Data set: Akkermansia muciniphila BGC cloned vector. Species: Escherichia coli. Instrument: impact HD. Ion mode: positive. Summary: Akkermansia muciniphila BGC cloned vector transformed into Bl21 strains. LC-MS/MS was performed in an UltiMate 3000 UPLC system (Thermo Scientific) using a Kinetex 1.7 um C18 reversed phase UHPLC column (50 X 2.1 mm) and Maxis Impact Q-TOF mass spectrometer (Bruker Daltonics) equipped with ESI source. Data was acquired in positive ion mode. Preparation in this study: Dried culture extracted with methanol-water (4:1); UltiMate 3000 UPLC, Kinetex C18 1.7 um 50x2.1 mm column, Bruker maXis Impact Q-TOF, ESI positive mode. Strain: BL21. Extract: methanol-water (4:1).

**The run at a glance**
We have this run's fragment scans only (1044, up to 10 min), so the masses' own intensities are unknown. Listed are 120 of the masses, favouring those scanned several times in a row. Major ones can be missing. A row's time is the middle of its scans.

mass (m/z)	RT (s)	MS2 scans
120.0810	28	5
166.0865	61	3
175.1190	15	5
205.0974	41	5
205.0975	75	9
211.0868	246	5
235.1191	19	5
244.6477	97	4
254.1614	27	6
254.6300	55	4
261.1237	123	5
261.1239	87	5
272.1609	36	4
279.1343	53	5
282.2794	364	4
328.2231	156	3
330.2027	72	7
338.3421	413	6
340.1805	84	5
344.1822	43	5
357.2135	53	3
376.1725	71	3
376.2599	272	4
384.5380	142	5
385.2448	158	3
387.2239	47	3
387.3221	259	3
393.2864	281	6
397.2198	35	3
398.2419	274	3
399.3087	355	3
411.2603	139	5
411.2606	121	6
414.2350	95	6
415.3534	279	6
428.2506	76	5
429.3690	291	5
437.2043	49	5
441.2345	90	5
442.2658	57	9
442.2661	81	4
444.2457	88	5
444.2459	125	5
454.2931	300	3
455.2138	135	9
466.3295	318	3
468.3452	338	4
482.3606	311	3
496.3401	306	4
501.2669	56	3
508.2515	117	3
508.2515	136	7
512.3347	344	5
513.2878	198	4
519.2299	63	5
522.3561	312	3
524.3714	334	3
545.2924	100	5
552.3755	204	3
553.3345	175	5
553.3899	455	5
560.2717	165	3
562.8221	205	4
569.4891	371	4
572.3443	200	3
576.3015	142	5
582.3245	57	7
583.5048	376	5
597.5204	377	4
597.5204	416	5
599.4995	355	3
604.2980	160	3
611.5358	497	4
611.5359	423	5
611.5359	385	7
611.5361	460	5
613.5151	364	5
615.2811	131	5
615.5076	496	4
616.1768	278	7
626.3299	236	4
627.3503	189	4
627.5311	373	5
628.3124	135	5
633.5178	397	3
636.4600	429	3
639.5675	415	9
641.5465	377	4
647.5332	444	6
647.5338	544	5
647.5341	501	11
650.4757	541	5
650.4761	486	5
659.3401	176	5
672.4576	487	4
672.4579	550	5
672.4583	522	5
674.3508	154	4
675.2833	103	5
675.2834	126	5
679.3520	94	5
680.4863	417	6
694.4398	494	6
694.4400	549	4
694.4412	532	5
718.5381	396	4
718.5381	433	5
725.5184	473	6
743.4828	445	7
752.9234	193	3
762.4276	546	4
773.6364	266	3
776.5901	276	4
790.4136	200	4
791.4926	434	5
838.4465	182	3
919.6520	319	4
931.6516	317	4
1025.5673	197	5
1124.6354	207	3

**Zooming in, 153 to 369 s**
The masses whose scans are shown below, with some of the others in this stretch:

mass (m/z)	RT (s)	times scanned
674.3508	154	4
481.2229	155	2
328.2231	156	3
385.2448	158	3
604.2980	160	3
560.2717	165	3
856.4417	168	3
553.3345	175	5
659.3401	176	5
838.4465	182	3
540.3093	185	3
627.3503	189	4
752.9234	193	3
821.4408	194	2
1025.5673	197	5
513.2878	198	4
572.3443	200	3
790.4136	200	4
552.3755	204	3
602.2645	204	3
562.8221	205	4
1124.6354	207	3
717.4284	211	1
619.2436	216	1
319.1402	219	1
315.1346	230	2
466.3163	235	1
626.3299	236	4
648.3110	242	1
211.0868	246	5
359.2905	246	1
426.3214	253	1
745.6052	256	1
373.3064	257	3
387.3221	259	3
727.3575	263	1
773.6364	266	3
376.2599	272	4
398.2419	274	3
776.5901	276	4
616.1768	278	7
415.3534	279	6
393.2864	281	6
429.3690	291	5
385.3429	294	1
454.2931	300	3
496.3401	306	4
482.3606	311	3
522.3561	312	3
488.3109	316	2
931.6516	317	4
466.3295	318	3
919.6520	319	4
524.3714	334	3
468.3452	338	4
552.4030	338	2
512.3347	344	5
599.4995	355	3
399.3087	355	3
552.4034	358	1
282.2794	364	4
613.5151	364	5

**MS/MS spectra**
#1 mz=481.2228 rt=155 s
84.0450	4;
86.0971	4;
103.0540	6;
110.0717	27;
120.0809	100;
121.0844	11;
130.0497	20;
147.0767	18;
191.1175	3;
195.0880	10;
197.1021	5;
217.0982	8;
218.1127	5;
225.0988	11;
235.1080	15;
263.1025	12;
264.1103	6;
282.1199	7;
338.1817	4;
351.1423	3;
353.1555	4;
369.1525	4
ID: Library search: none. No formula scored well. Low-mass fragments fit 147.0767 C5H11N2O3+, 130.0497 C5H8NO3+, 120.0809 C8H10N+, 110.0717 C5H8N3+, 103.0540 C8H7+. Possible markers: 120.0809 (phenylalanine immonium), 110.0717 (histidine immonium).

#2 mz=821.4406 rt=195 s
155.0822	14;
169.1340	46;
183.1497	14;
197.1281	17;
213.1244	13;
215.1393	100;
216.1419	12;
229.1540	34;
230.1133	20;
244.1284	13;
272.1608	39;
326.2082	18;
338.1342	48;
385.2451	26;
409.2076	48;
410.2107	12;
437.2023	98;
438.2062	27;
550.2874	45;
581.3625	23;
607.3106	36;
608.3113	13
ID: C38H61N8O12+; most likely C38H60N8O12 as [M+H]+. No structure assigned. Confidence 0.90.
Structure candidates for C38H60N8O12 [M+H]+, most likely first: CC(C)CC(NC(=O)C(NC(=O)C1CCCN1C(=O)C(CCC(=O)O)NC(=O)C1CCC(=O)N1)C(C)C)C(=O)NCC(=O)N1CCCC1C(=O)NC(C(=O)O)C(C)C (in silico): 20% | not listed: 80%
Peak assignments: m/z 155.0822 C7H11N2O2+ | m/z 169.1340 C9H17N2O+ | m/z 183.1497 C10H19N2O+ | m/z 197.1281 C10H17N2O2+ | m/z 213.1244 C10H17N2O3+ | m/z 215.1393 C10H19N2O3+ | m/z 230.1133 C9H16N3O4+ | m/z 244.1284 C8H16N6O3+• | m/z 272.1608 C12H22N3O4+ | m/z 326.2082 C16H28N3O4+ | m/z 338.1342 C13H18N6O5+•

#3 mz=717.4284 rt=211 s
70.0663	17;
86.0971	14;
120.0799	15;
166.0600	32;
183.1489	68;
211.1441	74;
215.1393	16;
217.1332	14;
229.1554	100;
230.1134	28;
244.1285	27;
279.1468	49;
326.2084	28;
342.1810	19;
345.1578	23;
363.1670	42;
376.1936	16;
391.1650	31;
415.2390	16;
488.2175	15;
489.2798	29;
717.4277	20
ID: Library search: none. No formula scored well. Low-mass fragments fit 86.0971 C5H12N+.

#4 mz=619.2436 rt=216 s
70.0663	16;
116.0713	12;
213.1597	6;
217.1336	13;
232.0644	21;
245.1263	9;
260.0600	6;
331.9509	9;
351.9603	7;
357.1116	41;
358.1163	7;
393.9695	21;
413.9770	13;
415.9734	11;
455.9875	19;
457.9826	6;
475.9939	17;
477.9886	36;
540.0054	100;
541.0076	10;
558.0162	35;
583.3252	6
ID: C29H39N4O9S+; most likely C29H38N4O9S as [M+H]+. No structure assigned. Much of the strong signal is not assigned to this ion.

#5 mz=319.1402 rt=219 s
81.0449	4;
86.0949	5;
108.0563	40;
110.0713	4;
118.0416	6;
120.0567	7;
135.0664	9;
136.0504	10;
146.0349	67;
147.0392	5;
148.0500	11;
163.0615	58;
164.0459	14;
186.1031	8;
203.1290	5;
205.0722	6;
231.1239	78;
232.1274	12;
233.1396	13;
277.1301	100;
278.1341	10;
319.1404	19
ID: C15H19N4O4+; most likely C15H18N4O4 as [M+H]+. No structure assigned. Confidence 0.85.
Peak assignments: m/z 108.0563 C5H6N3+ | m/z 120.0567 C6H6N3+ (C9H13NO4 lost) | m/z 136.0504 C6H6N3O+ (C9H13NO3 lost) | m/z 146.0349 C7H4N3O+ (C8H15NO3 lost) | m/z 148.0500 C7H6N3O+ (C8H13NO3 lost) | m/z 163.0615 C7H7N4O+ (C8H12O3 lost) | m/z 164.0459 C7H6N3O2+ (C8H13NO2 lost) | m/z 186.1031 C11H12N3+ (C4H7NO4 lost) | m/z 205.0722 C9H9N4O2+ (C6H10O2 lost) | m/z 231.1239 C12H15N4O+ (C3H4O3 lost) | m/z 233.1396 C12H17N4O+ (C3H2O3 lost) | m/z 277.1301 C13H17N4O3+ (C2H2O lost) | m/z 319.1404 C15H19N4O4+ precursor

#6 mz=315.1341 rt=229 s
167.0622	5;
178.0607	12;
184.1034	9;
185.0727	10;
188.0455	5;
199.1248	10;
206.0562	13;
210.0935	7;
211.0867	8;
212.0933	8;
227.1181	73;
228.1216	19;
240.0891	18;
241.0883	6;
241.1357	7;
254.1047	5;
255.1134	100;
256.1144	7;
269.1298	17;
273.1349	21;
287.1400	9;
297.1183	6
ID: Tentative composition C17H19N2O4+. The call may need more than this one scan. Confidence 0.67.
Structure candidates for C17H18N2O4 [M+H]+, most likely first: DMCM, CCc1c(C(=O)OC)ncc2[nH]c3cc(OC)c(OC)cc3c12: 11% | not listed: 89%
Peak assignments: m/z 211.0867 C13H11N2O+ (C4H8O3 lost) | m/z 227.1181 C14H15N2O+ (C3H4O3 lost) | m/z 240.0891 C14H12N2O2+• | m/z 255.1134 C15H15N2O2+ (C2H4O2 lost) | m/z 269.1298 C16H17N2O2+ (CH2O2 lost) | m/z 287.1400 C16H19N2O3+ (CO lost)

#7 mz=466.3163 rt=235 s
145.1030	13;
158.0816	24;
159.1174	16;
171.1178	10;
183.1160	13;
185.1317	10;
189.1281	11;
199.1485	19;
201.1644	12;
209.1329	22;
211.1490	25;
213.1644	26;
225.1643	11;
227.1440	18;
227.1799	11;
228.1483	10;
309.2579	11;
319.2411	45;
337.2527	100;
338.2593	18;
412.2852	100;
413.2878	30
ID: [M+H]+ of C26H43NO6, probably glycocholic acid, CC(CCC(=O)NCC(=O)O)C1CCC2C3C(O)CC4CC(O)CCC4(C)C3CC(O)C12C. Confidence 0.87. Likely class: Steroids and steroid derivatives.
Structure candidates for C26H43NO6 [M+H]+, most likely first: glycocholic acid, CC(CCC(=O)NCC(=O)O)C1CCC2C3C(O)CC4CC(O)CCC4(C)C3CC(O)C12C: 87% | not listed: 13%
Peak assignments: m/z 158.0816 C7H12NO3+ (piece *C(C)CCC(=O)NCC(=O)O) | m/z 159.1174 C12H15+ | m/z 171.1178 C13H15+ | m/z 189.1281 C13H17O+ | m/z 199.1485 C15H19+ | m/z 201.1644 C15H21+ | m/z 209.1329 C16H17+ | m/z 211.1490 C16H19+ | m/z 213.1644 C16H21+ | m/z 225.1643 C17H21+ | m/z 227.1440 C16H19O+ | m/z 227.1799 C17H23+ | m/z 309.2579 C23H33+ | m/z 337.2527 C24H33O+ | m/z 412.2852 C26H38NO3+ (3 H2O lost)

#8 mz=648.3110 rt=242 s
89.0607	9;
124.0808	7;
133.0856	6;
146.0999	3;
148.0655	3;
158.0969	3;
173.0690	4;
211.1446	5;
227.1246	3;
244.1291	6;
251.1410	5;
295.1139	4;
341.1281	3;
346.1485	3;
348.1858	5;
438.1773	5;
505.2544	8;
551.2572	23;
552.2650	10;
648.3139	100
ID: C31H43N7NaO7+; most likely C31H43N7O7 as [M+Na]+. No structure assigned. This ion alone may not settle the call. Confidence 0.78.
Peak assignments: m/z 158.0969 C11H12N+ | m/z 173.0690 C8H10N2NaO+ | m/z 211.1446 C11H19N2O2+ | m/z 227.1246 C7H19N2O6+ | m/z 251.1410 C16H20NaO+ | m/z 295.1139 C9H16N6NaO4+ | m/z 348.1858 C11H27N5NaO6+ | m/z 438.1773 C22H24N5O5+ | m/z 505.2544 C25H34N6NaO4+ (C6H9NO3 lost) | m/z 648.3139 C31H43N7NaO7+ precursor

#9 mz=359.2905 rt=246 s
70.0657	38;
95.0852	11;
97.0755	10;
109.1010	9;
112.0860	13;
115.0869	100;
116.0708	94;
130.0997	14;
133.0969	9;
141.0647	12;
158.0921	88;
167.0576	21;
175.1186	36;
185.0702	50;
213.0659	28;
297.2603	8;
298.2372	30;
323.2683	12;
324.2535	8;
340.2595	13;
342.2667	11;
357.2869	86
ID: [M+H]+ of C19H38N2O4; probably 3-hydroxytetradecanoyl ornithine, CCCCCCCCCCCC(O)CC(=O)NC(CCCN)C(=O)O or a near isomer.

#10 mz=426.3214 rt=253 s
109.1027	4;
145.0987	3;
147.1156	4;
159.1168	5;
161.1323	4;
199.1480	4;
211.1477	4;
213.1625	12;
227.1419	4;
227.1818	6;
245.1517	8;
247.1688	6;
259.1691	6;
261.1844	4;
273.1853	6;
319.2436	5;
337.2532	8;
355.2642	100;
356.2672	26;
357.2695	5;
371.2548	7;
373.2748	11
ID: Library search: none. Ranked ion formulas (unconfirmed): C24H44NO5+, score 0.35. Low-mass fragments fit 159.1168 C12H15+.

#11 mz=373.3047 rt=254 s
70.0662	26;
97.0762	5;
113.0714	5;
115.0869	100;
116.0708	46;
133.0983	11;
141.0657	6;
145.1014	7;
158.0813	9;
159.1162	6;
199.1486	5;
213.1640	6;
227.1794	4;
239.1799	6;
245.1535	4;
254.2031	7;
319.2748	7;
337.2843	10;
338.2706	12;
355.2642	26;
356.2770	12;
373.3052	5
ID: Tentative composition C20H41N2O4+. Confidence 0.72.
Peak assignments: m/z 70.0662 C4H8N+ | m/z 97.0762 C5H9N2+ | m/z 113.0714 C5H9N2O+ | m/z 115.0869 C5H11N2O+ | m/z 116.0708 C5H10NO2+ | m/z 133.0983 C5H13N2O2+ | m/z 141.0657 C6H9N2O2+ | m/z 145.1014 C11H13+ | m/z 158.0813 C7H12NO3+ | m/z 159.1162 C12H15+ | m/z 199.1486 C15H19+ | m/z 227.1794 C17H23+ | m/z 319.2748 C20H35N2O+ (3 H2O lost) | m/z 338.2706 C20H36NO3+ (H2O + NH3 lost) | m/z 373.3052 C20H41N2O4+ precursor

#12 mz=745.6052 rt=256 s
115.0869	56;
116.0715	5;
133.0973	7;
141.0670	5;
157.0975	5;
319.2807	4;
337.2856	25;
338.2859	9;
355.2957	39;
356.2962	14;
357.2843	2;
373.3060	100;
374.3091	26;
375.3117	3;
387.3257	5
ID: Tentative composition C40H81N4O8+. This ion alone may not settle the call. Confidence 0.79.
Peak assignments: m/z 115.0869 C5H11N2O+ | m/z 116.0715 C5H10NO2+ | m/z 133.0973 C5H13N2O2+ | m/z 141.0670 C6H9N2O2+ | m/z 157.0975 C7H13N2O2+ | m/z 337.2856 C20H37N2O2+ | m/z 338.2859 C24H36N+ | m/z 355.2957 C20H39N2O3+ | m/z 373.3060 C20H41N2O4+ | m/z 387.3257 C26H43O2+

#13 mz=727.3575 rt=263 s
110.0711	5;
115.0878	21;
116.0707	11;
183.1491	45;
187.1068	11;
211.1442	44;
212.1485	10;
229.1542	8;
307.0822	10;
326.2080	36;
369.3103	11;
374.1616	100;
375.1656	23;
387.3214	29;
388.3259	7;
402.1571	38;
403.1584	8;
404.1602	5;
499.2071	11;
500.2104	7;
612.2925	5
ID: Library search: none. No formula scored well. Low-mass fragments fit 116.0707 C5H10NO2+, 110.0711 C5H8N3+.

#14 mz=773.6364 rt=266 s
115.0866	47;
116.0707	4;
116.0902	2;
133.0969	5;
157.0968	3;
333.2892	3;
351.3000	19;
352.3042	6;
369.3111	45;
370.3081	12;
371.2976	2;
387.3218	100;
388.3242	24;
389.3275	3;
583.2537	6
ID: Tentative composition C42H85N4O8+. This ion alone may not settle the call. Confidence 0.87.
Peak assignments: m/z 115.0866 C5H11N2O+ | m/z 116.0707 C5H10NO2+ | m/z 133.0969 C5H13N2O2+ | m/z 369.3111 C21H41N2O3+ | m/z 370.3081 C20H40N3O3+ | m/z 387.3218 C21H43N2O4+

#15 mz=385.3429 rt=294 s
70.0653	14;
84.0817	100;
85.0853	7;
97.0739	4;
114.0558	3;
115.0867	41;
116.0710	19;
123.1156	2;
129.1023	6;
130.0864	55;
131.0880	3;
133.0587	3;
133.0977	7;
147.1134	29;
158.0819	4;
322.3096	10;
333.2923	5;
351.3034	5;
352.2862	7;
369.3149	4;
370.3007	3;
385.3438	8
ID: C22H45N2O3+; most likely C22H44N2O3 as [M+H]+. No structure assigned. Confidence 0.92. Likely class: Carboxylic acids and derivatives.
Structure candidates for C22H44N2O3 [M+H]+, most likely first: Lys-C16:0, CCCCCCCCCCCCCCCC(=O)NC(CCCCN)C(=O)O: 23% | CCC(C)CC(C)CCCCCCCCC(=O)NC(CCCCN)C(=O)O (in silico): 4% | not listed: 73%
Peak assignments: m/z 70.0653 C4H8N+ | m/z 84.0817 C5H10N+ | m/z 115.0867 C5H11N2O+ | m/z 116.0710 C5H10NO2+ | m/z 129.1023 C6H13N2O+ | m/z 130.0864 C6H12NO2+ | m/z 133.0977 C5H13N2O2+ | m/z 147.1134 C6H15N2O2+ | m/z 158.0819 C7H12NO3+ | m/z 385.3438 C22H45N2O3+ precursor

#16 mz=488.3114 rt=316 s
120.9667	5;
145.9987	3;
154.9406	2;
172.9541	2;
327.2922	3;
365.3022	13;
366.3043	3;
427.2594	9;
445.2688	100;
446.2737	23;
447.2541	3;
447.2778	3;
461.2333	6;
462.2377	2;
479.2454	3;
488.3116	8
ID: Tentatively the lipid LPE O-18:1 (C23H48NO6P, [M+Na]+). This scan alone may not settle the call. Confidence 0.67.
Peak assignments: m/z 365.3022 C21H42NaO3+ (C2H6NO3P lost) | m/z 427.2594 C21H41NaO5P+ (C2H7NO lost) | m/z 445.2688 C21H43NaO6P+ (C2H5N lost) | m/z 488.3116 C23H48NNaO6P+ precursor

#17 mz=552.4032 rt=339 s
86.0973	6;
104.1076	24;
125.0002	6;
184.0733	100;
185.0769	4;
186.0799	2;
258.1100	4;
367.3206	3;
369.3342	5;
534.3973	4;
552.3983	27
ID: LPC 20:0, C28H58NO7P, [M+H]+; lysophosphatidylcholine by its class-specific fragments. Branching and the place of the chain on the backbone are not determined.
Peak assignments: m/z 86.0973 C5H12N+ | m/z 104.1076 C5H14NO+ | m/z 125.0002 C2H6O4P+ | m/z 184.0733 C5H15NO4P+ | m/z 258.1100 C8H21NO6P+ | m/z 552.3983 C28H59NO7P+ precursor

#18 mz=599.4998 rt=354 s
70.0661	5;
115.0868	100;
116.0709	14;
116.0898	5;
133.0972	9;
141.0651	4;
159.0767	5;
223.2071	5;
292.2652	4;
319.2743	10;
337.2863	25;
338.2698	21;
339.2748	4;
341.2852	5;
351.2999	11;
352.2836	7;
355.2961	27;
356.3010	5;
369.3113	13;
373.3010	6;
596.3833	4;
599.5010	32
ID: C34H67N2O6+; most likely C34H66N2O6 as [M+H]+. No structure assigned. Confidence 0.86.
Peak assignments: m/z 70.0661 C4H8N+ | m/z 115.0868 C5H11N2O+ | m/z 116.0709 C5H10NO2+ | m/z 133.0972 C5H13N2O2+ | m/z 159.0767 C6H11N2O3+ | m/z 223.2071 C15H27O+ | m/z 319.2743 C20H35N2O+ | m/z 337.2863 C20H37N2O2+ | m/z 338.2698 C20H36NO3+ | m/z 355.2961 C20H39N2O3+ | m/z 369.3113 C21H41N2O3+ | m/z 599.5010 C34H67N2O6+ precursor

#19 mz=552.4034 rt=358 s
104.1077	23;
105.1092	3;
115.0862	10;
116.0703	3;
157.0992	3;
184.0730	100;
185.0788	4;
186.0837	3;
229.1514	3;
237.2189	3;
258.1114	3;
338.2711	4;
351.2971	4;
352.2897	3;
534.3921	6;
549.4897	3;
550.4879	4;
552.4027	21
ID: [M+H]+ of LPC 20:0, C28H58NO7P (rule-based lipid annotation). The spectrum gives chain length, not branching or attachment site.
Peak assignments: m/z 104.1077 C5H14NO+ | m/z 184.0730 C5H15NO4P+ | m/z 534.3921 C28H57NO6P+ (H2O lost) | m/z 552.4027 C28H59NO7P+ precursor

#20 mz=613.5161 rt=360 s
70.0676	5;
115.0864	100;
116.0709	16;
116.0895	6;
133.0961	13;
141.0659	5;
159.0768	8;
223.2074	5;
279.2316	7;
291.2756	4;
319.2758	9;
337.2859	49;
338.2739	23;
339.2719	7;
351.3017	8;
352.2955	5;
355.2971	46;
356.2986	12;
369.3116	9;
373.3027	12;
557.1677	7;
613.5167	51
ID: C35H69N2O6+; most likely C35H68N2O6 as [M+H]+. No structure assigned. Confidence 0.94.
Structure candidates for C35H68N2O6 [M+H]+, most likely first: CC(C)CCCCCCCCCC(O)CC(=O)OC(CCCCCCCCCC(C)C)CC(=O)NC(CCCN)C(=O)O (in silico): 13% | not listed: 87%
Peak assignments: m/z 115.0864 C5H11N2O+ | m/z 116.0709 C5H10NO2+ | m/z 141.0659 C6H9N2O2+ | m/z 159.0768 C6H11N2O3+ | m/z 279.2316 C18H31O2+ | m/z 319.2758 C20H35N2O+ | m/z 337.2859 C20H37N2O2+ | m/z 351.3017 C21H39N2O2+ | m/z 355.2971 C20H39N2O3+ | m/z 369.3116 C21H41N2O3+ | m/z 613.5167 C35H69N2O6+ precursor

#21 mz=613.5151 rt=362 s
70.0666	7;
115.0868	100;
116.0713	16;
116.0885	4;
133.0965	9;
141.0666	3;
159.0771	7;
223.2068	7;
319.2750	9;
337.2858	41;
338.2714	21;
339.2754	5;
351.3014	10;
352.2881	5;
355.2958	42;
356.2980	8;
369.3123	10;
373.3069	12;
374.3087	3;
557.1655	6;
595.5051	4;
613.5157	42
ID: C35H69N2O6+; most likely C35H68N2O6 as [M+H]+. No structure assigned. Confidence 0.94.
Structure candidates for C35H68N2O6 [M+H]+, most likely first: CC(C)CCCCCCCCCC(O)CC(=O)OC(CCCCCCCCCC(C)C)CC(=O)NC(CCCN)C(=O)O (in silico): 13% | not listed: 87%
Peak assignments: m/z 115.0868 C5H11N2O+ | m/z 116.0713 C5H10NO2+ | m/z 133.0965 C5H13N2O2+ | m/z 159.0771 C6H11N2O3+ | m/z 223.2068 C15H27O+ | m/z 319.2750 C20H35N2O+ | m/z 337.2858 C20H37N2O2+ | m/z 351.3014 C21H39N2O2+ | m/z 355.2958 C20H39N2O3+ | m/z 369.3123 C21H41N2O3+ | m/z 373.3069 C20H41N2O4+ | m/z 613.5157 C35H69N2O6+ precursor

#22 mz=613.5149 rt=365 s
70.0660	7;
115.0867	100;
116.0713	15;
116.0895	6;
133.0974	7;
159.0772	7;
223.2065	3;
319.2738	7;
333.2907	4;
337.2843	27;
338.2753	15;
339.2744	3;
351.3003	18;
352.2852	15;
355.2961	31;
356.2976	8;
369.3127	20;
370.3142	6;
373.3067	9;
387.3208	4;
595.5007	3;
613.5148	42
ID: C35H69N2O6+; most likely C35H68N2O6 as [M+H]+. No structure assigned. Confidence 0.97.
Structure candidates for C35H68N2O6 [M+H]+, most likely first: CC(C)CCCCCCCCCC(O)CC(=O)OC(CCCCCCCCCC(C)C)CC(=O)NC(CCCN)C(=O)O (in silico): 14% | not listed: 86%
Peak assignments: m/z 70.0660 C4H8N+ | m/z 115.0867 C5H11N2O+ | m/z 116.0713 C5H10NO2+ | m/z 133.0974 C5H13N2O2+ | m/z 159.0772 C6H11N2O3+ | m/z 333.2907 C21H37N2O+ | m/z 351.3003 C21H39N2O2+ | m/z 352.2852 C21H38NO3+ | m/z 355.2961 C20H39N2O3+ | m/z 369.3127 C21H41N2O3+ | m/z 373.3067 C20H41N2O4+ | m/z 613.5148 C35H69N2O6+ precursor

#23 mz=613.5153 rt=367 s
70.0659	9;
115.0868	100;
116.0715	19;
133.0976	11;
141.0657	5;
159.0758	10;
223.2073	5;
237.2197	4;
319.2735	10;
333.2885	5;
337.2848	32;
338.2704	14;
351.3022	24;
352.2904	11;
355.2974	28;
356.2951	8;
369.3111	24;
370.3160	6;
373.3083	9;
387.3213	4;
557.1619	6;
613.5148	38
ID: C35H69N2O6+; most likely C35H68N2O6 as [M+H]+. No structure assigned. Confidence 0.96. Likely class: Carboxylic acids and derivatives.
Structure candidates for C35H68N2O6 [M+H]+, most likely first: CC(C)CCCCCCCCCC(O)CC(=O)OC(CCCCCCCCCC(C)C)CC(=O)NC(CCCN)C(=O)O (in silico): 14% | not listed: 86%
Peak assignments: m/z 70.0659 C4H8N+ | m/z 115.0868 C5H11N2O+ | m/z 116.0715 C5H10NO2+ | m/z 133.0976 C5H13N2O2+ | m/z 141.0657 C6H9N2O2+ | m/z 159.0758 C6H11N2O3+ | m/z 337.2848 C20H37N2O2+ | m/z 338.2704 C20H36NO3+ | m/z 351.3022 C21H39N2O2+ | m/z 355.2974 C20H39N2O3+ | m/z 369.3111 C21H41N2O3+ | m/z 387.3213 C21H43N2O4+ | m/z 613.5148 C35H69N2O6+ precursor

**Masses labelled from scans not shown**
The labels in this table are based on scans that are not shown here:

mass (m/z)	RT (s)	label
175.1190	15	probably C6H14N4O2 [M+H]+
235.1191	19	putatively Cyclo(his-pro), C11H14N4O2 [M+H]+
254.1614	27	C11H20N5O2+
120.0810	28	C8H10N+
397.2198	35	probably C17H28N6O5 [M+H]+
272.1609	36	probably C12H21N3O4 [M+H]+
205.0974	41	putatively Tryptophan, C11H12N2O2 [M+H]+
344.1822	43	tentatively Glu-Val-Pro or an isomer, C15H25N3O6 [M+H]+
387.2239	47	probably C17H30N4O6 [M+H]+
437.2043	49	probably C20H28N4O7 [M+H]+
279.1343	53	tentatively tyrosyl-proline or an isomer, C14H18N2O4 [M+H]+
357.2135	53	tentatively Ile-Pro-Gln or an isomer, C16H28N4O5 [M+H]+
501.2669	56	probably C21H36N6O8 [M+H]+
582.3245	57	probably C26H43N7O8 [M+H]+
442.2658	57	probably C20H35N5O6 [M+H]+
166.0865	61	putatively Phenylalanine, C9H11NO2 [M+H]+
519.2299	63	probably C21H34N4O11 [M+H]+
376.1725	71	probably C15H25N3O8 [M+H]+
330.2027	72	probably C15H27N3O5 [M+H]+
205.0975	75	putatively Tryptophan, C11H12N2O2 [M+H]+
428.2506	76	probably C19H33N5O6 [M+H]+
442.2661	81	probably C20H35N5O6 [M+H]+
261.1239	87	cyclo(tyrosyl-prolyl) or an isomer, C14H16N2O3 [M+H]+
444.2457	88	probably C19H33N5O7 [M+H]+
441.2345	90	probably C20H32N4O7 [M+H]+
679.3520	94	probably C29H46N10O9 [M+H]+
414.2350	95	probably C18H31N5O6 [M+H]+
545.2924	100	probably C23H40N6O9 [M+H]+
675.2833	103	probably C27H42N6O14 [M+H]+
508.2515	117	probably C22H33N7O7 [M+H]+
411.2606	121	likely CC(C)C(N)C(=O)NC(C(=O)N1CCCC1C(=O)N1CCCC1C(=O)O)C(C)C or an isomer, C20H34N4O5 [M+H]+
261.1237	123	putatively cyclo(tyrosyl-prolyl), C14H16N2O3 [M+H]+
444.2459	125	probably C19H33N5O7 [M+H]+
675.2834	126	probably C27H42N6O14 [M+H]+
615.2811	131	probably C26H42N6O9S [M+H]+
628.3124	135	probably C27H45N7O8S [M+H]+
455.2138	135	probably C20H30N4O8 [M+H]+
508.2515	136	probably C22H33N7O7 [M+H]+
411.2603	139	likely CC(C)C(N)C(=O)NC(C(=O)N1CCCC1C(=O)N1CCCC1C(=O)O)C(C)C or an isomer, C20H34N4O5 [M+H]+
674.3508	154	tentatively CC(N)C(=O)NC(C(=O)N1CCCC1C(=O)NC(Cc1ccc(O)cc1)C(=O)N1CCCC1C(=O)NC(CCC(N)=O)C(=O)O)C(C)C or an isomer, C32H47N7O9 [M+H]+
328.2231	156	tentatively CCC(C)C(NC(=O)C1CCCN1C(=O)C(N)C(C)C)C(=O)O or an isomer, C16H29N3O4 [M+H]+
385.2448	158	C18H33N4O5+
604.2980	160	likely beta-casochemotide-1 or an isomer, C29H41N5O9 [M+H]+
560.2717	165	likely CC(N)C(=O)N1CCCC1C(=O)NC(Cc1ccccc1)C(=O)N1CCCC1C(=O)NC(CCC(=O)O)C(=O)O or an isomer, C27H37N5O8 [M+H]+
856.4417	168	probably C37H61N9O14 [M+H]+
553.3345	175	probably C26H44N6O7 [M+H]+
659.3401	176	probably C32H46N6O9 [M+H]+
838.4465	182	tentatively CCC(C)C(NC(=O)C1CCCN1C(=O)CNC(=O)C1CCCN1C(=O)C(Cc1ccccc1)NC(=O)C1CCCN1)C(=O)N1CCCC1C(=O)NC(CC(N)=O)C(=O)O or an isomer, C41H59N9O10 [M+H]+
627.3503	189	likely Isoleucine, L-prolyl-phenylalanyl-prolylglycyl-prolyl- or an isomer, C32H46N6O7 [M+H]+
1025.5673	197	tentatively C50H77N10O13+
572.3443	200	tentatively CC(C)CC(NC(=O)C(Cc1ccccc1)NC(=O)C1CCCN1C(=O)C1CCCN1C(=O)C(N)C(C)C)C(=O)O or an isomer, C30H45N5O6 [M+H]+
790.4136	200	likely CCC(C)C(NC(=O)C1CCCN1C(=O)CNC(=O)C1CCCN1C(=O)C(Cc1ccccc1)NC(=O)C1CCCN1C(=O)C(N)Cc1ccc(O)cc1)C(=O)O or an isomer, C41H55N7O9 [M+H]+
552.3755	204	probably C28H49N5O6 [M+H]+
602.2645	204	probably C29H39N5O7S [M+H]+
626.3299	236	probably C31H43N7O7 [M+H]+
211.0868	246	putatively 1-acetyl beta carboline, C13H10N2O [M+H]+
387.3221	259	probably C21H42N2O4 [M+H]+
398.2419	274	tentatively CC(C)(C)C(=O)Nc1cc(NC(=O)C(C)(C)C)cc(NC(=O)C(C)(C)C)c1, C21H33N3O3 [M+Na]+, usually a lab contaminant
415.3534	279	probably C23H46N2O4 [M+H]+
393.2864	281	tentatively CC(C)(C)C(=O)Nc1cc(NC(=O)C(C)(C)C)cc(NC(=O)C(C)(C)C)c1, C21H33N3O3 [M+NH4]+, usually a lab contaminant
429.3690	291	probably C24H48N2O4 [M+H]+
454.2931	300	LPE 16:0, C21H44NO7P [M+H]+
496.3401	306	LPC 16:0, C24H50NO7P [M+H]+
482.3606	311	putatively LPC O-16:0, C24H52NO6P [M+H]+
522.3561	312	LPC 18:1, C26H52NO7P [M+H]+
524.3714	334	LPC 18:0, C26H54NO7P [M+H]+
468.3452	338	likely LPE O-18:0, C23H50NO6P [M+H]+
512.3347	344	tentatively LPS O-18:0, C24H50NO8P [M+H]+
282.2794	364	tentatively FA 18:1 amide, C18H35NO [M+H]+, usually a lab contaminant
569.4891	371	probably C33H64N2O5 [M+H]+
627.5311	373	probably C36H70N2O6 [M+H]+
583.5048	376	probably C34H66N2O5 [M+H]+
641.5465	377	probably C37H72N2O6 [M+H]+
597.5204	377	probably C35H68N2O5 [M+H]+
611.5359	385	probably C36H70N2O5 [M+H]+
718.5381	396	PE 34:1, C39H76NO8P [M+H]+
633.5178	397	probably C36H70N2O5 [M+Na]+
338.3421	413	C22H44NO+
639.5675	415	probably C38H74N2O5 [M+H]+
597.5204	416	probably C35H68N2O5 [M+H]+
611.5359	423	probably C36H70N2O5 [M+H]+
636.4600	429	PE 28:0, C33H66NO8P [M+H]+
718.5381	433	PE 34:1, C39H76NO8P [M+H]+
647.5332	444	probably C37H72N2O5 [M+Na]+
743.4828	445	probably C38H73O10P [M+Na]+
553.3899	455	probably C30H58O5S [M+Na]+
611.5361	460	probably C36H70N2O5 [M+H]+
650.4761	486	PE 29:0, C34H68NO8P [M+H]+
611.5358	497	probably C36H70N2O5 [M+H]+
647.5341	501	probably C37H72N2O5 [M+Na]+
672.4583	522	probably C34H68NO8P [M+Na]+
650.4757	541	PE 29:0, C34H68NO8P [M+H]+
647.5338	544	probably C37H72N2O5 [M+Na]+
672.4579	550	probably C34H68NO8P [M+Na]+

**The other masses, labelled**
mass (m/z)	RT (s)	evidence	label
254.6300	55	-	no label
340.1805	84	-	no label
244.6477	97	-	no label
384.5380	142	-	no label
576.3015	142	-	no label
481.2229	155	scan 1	no label
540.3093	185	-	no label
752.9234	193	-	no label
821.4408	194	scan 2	probably C38H60N8O12 [M+H]+
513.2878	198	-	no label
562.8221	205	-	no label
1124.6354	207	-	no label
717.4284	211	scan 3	no label
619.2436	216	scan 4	probably C29H38N4O9S [M+H]+ (the spectrum may be mixed)
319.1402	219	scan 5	probably C15H18N4O4 [M+H]+
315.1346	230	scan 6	tentatively C17H19N2O4+
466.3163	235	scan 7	likely glycocholic acid, C26H43NO6 [M+H]+
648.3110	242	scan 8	probably C31H43N7O7 [M+Na]+
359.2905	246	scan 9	likely 3-hydroxytetradecanoyl ornithine or an isomer, C19H38N2O4 [M+H]+
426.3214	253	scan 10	no label
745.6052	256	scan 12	tentatively C40H81N4O8+
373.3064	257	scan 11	tentatively C20H41N2O4+
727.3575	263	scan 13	no label
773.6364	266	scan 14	tentatively C42H85N4O8+
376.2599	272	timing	probably [M+H]+ of the molecule that gives 398.2419 (C21H33N3O3), usually a lab contaminant
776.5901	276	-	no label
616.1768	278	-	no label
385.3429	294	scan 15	probably C22H44N2O3 [M+H]+
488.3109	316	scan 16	tentatively LPE O-18:1, C23H48NO6P [M+Na]+
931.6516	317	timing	probably [2M+H]+ of the molecule that gives 488.3109 (tentatively LPE O-18:1)
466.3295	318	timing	probably [M+H]+ of the molecule that gives 488.3109 (tentatively LPE O-18:1)
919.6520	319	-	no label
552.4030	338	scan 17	LPC 20:0, C28H58NO7P [M+H]+
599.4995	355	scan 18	probably C34H66N2O6 [M+H]+
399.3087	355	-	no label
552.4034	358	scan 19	LPC 20:0, C28H58NO7P [M+H]+
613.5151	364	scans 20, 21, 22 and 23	probably C35H68N2O6 [M+H]+
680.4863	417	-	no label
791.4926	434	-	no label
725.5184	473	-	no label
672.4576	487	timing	probably [M+Na]+ of the molecule that gives 650.4761 (PE 29:0)
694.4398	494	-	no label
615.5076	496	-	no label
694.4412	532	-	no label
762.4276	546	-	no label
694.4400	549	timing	probably [M+2Na-H]+ of the molecule that gives 672.4579 (C34H68NO8P)

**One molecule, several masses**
- At 274 s, 2 masses probably come from one molecule, tentatively CC(C)(C)C(=O)Nc1cc(NC(=O)C(C)(C)C)cc(NC(=O)C(C)(C)C)c1 (C21H33N3O3), usually a lab contaminant: 398.2419 [M+Na]+ and 376.2599 [M+H]+.
- At 316 s, 3 masses probably come from one molecule, tentatively LPE O-18:1 (C23H48NO6P): 488.3109 [M+Na]+, 466.3295 [M+H]+ and 931.6516 [2M+H]+.
- At 486 s, 2 masses probably come from one molecule, PE 29:0 (C34H68NO8P): 650.4761 [M+H]+ and 672.4576 [M+Na]+.
- At 550 s, 2 masses probably come from one molecule, C34H68NO8P: 672.4579 [M+Na]+ and 694.4400 [M+2Na-H]+.